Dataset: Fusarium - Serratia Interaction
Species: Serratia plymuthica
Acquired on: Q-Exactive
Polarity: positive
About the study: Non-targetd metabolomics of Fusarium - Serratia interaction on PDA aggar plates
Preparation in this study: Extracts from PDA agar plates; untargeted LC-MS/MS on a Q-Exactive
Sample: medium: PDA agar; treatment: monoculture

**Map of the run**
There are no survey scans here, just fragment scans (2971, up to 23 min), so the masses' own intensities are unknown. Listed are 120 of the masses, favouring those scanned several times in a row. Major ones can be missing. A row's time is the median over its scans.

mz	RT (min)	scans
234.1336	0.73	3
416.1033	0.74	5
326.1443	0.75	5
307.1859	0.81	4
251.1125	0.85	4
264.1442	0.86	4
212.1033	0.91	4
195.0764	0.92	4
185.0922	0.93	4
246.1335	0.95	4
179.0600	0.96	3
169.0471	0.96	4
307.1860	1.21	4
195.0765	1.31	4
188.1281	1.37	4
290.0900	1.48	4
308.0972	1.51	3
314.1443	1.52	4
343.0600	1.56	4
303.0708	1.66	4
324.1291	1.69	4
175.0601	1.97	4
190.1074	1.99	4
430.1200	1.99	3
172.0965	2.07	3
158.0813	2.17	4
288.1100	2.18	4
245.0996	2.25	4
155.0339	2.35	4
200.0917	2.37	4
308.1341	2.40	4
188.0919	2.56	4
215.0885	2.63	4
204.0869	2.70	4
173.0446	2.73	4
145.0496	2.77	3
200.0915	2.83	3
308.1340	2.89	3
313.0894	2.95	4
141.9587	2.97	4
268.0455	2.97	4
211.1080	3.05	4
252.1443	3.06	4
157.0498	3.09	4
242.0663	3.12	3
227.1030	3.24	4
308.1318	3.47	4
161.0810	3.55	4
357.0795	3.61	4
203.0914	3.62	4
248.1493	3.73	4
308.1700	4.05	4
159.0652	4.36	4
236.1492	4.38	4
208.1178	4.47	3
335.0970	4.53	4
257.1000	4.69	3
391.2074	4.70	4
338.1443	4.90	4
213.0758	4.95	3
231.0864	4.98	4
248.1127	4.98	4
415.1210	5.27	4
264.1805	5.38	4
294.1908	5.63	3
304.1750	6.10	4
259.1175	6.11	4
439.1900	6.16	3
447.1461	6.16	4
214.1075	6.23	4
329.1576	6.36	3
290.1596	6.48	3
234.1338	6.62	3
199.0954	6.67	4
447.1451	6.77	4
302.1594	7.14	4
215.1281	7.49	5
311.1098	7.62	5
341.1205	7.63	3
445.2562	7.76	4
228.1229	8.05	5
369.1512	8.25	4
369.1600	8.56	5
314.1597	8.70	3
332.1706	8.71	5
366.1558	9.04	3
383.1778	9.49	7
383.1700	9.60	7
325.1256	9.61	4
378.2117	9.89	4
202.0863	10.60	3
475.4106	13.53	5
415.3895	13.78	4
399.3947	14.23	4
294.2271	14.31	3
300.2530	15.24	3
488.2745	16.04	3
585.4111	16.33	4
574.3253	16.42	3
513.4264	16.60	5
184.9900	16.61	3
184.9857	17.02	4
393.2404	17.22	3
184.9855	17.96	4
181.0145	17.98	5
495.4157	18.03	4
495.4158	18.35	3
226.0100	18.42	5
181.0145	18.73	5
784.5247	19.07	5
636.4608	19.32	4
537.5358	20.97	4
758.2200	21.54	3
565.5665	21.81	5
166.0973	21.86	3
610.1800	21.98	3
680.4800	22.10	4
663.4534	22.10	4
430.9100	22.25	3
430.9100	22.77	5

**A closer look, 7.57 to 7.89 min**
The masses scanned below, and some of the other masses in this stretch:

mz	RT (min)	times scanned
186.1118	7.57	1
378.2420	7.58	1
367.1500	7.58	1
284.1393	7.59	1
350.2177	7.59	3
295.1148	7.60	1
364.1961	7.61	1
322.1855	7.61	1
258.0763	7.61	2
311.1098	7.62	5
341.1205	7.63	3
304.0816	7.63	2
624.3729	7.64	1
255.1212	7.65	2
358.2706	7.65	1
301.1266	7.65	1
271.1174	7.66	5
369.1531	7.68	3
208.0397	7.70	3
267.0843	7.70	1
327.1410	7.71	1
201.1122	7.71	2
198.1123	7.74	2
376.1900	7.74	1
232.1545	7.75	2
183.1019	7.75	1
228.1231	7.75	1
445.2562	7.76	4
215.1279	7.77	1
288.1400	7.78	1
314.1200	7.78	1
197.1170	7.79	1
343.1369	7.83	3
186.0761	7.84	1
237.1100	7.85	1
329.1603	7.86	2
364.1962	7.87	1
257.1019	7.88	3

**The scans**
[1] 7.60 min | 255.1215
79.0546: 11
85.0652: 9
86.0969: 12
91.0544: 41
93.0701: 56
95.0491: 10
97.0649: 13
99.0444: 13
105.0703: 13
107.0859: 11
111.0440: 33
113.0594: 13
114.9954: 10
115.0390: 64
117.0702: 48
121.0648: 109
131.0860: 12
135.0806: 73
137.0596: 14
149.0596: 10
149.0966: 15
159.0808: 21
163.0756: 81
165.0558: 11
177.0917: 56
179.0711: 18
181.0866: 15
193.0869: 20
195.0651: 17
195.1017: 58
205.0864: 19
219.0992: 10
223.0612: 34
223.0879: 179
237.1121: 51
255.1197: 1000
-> Tentative composition C11H20NaO5+. This ion alone may not settle the call. (p = 0.60)

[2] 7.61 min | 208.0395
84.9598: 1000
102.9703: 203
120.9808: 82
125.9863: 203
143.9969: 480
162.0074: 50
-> Probably not a sample metabolite as such: calcium adduct ion, CaC7H10N3O2+. (p = 0.80)

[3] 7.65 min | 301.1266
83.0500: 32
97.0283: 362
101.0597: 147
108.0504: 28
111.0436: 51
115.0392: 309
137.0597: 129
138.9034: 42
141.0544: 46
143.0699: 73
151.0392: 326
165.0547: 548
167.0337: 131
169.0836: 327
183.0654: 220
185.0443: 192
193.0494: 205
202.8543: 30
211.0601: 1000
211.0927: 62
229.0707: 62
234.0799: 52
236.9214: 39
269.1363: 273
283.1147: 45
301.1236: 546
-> Tentative composition C12H22NaO7+. This ion alone may not settle the call. (p = 0.84)

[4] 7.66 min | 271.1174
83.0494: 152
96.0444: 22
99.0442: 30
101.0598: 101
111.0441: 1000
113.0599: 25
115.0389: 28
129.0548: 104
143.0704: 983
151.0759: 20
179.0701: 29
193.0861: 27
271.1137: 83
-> Fragments: 143.0704 C7H11O3+, 111.0441 C6H7O2+. Tentative composition C13H19O6+. (p = 0.68)

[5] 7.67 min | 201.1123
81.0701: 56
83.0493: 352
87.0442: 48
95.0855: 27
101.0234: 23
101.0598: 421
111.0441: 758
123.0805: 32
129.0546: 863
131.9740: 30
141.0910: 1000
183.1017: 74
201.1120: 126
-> Peaks explained: 183.1017 C10H15O3+, 141.0910 C8H13O2+, 129.0546 C6H9O3+, 111.0441 C6H7O2+, 101.0598 C5H9O2+, 83.0493 C5H7O+. Composition C10H17O4+; not identified further. (p = 0.99)

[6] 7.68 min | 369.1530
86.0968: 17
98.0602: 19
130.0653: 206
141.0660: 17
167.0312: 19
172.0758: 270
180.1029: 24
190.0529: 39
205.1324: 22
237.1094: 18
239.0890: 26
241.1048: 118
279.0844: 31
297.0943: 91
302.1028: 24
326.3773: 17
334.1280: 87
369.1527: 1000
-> Composition C16H26NaO8+; not identified further. This ion alone may not settle the call.

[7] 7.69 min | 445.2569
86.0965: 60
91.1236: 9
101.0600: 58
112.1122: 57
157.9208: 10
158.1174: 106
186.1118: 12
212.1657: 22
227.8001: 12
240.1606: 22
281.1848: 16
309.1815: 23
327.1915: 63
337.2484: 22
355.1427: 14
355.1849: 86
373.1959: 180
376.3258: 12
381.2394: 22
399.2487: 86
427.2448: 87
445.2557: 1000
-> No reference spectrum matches. Tentative formulas, best first: C21H37N2O8+ 0.39. Precursor loses H2O to 427.2448, CH2O2 + H2O to 381.2394. Small ions: 112.1122 C7H14N+, 101.0600 C5H9O2+, 86.0965 C5H12N+. Commonly read as 86.0965 (leucine or isoleucine immonium), though other structures fit.

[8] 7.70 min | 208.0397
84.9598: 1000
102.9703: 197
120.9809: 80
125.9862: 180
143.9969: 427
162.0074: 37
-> Probably not a sample metabolite as such: calcium adduct ion, CaC7H10N3O2+. (p = 0.80)

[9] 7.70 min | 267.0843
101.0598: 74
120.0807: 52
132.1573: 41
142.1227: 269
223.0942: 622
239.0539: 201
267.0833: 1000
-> Assigned product ions: 239.0539 C9H12NaO6+, 223.0942 C10H16NaO4+, 101.0598 C5H9O2+. Tentative composition C11H16NaO6+. (p = 0.67).
Possible structures for C11H16O6 [M+Na]+ (probability):
- triethyl ethene-1,1,2-tricarboxylate, CCOC(=O)C=C(C(=O)OCC)C(=O)OCC, p=0.11
- something else, p=0.89

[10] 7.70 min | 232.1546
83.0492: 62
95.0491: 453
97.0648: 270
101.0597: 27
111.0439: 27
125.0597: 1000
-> Peaks explained: 125.0597 C7H9O2+, 97.0648 C6H9O+, 95.0491 C6H7O+. Composition C11H22NO4+; not identified further. (p = 1.00)

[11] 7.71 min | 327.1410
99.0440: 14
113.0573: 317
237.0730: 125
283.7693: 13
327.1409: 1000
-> Peaks explained: 237.0730 C10H14NaO5+, 113.0573 C4H10NaO2+, 99.0440 C5H7O2+. Tentative composition C14H24NaO7+. (p = 0.79) Likely class: Carboxylic acids and derivatives.

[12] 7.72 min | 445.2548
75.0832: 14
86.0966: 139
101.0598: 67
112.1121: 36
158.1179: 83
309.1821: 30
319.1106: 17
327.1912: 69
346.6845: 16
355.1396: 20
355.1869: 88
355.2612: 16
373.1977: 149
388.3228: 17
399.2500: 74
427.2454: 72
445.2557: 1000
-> Fragments: 427.2454 C21H35N2O7+, 399.2500 C20H35N2O6+, 373.1977 C17H29N2O7+, 355.1869 C17H27N2O6+, 158.1179 C8H16NO2+, 86.0966 C5H12N+. Formula C21H36N2O8 ([M+H]+), rings plus double bonds: 5. No structure assigned.

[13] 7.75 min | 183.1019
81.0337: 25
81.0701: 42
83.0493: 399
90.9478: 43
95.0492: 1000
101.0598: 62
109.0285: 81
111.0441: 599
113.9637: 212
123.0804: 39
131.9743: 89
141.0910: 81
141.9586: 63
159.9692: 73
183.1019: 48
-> Peaks explained: 141.0910 C8H13O2+, 111.0441 C6H7O2+, 109.0285 C6H5O2+, 101.0598 C5H9O2+, 95.0492 C6H7O+, 83.0493 C5H7O+. Composition C10H15O3+; not identified further. (p = 1.00)

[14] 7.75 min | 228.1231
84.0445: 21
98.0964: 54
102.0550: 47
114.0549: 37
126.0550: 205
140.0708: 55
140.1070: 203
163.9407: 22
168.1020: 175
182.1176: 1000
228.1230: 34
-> Fragment formulas: 182.1176 C10H16NO2+, 168.1020 C9H14NO2+, 140.1070 C8H14NO+, 126.0550 C6H8NO2+. Likely formula C11H17NO4 ([M+H]+, ion C11H18NO4+). (p = 0.94). Likely class: Carboxylic acids and derivatives.
Possible structures for C11H17NO4 [M+H]+ (probability):
- 2-(2,6-dioxopiperidin-1-yl)-4-methylpentanoic acid, CC(C)CC(C(=O)O)N1C(=O)CCCC1=O, p=0.14
- 2-(2,6-dioxopiperidin-1-yl)-3-methylpentanoic acid, CCC(C)C(C(=O)O)N1C(=O)CCCC1=O, p=0.14
- 2-(2,6-dioxopiperidin-1-yl)hexanoic acid, CCCCC(C(=O)O)N1C(=O)CCCC1=O, p=0.08
- something else, p=0.64

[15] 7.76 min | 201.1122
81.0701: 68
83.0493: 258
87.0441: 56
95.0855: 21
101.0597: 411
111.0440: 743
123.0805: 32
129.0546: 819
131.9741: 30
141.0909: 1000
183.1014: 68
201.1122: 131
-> Fragment formulas: 183.1014 C10H15O3+, 141.0909 C8H13O2+, 129.0546 C6H9O3+, 111.0440 C6H7O2+, 101.0597 C5H9O2+, 83.0493 C5H7O+. Composition C10H17O4+; not identified further. (p = 0.99)

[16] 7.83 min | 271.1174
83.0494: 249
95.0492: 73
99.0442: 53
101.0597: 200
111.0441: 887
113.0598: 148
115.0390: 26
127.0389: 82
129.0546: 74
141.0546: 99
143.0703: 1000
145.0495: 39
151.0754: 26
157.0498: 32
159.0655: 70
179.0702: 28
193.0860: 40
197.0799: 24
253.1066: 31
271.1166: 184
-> Assigned product ions: 143.0703 C7H11O3+, 141.0546 C7H9O3+, 113.0598 C6H9O2+, 111.0441 C6H7O2+, 101.0597 C5H9O2+, 83.0494 C5H7O+. Tentative composition C13H19O6+. (p = 0.68)

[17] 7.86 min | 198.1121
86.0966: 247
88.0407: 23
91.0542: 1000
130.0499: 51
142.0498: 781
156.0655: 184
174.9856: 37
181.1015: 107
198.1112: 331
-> Fragment formulas: 156.0655 C7H10NO3+, 142.0498 C6H8NO3+, 91.0542 C7H7+, 86.0966 C5H12N+. Composition C10H16NO3+; not identified further. (p = 0.94)

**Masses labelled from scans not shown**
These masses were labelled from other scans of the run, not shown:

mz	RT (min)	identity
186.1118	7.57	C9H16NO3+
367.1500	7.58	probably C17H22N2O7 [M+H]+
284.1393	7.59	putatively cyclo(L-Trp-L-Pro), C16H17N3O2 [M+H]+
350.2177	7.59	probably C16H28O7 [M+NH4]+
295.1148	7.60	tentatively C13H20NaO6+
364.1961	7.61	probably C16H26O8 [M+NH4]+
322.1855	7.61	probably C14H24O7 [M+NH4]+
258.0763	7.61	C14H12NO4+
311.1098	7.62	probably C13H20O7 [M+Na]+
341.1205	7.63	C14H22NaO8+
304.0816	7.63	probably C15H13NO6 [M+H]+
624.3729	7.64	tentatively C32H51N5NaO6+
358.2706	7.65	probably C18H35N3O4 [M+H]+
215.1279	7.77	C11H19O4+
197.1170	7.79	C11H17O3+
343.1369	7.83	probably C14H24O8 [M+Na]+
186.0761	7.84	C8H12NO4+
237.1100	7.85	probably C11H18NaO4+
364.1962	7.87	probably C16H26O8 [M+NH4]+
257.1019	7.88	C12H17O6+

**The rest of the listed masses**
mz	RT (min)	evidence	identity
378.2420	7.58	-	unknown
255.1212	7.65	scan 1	tentatively C11H20NaO5+
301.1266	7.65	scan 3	tentatively C12H22NaO7+
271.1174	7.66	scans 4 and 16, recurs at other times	tentatively C13H19O6+ (perhaps background, or a peak's tail)
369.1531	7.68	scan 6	probably C16H26NaO8+
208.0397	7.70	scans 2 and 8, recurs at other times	probably a calcium adduct ion (perhaps background, or a peak's tail)
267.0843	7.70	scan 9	tentatively C11H16NaO6+
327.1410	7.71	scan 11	tentatively C14H24NaO7+
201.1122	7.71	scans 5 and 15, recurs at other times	C10H17O4+ (perhaps background, or a peak's tail)
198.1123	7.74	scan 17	C10H16NO3+
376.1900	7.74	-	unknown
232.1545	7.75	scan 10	C11H22NO4+
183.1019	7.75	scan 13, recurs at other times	C10H15O3+ (perhaps background, or a peak's tail)
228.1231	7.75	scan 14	probably C11H17NO4 [M+H]+
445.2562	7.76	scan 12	probably C21H36N2O8 [M+H]+
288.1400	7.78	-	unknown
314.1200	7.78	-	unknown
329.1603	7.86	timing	probably [M+H-H2O]+ of the molecule that gives 364.1962 (C16H26O8)

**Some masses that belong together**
- At 7.87 min, 2 masses probably come from one molecule, C16H26O8: 364.1962 [M+NH4]+ and 329.1603 [M+H-H2O]+.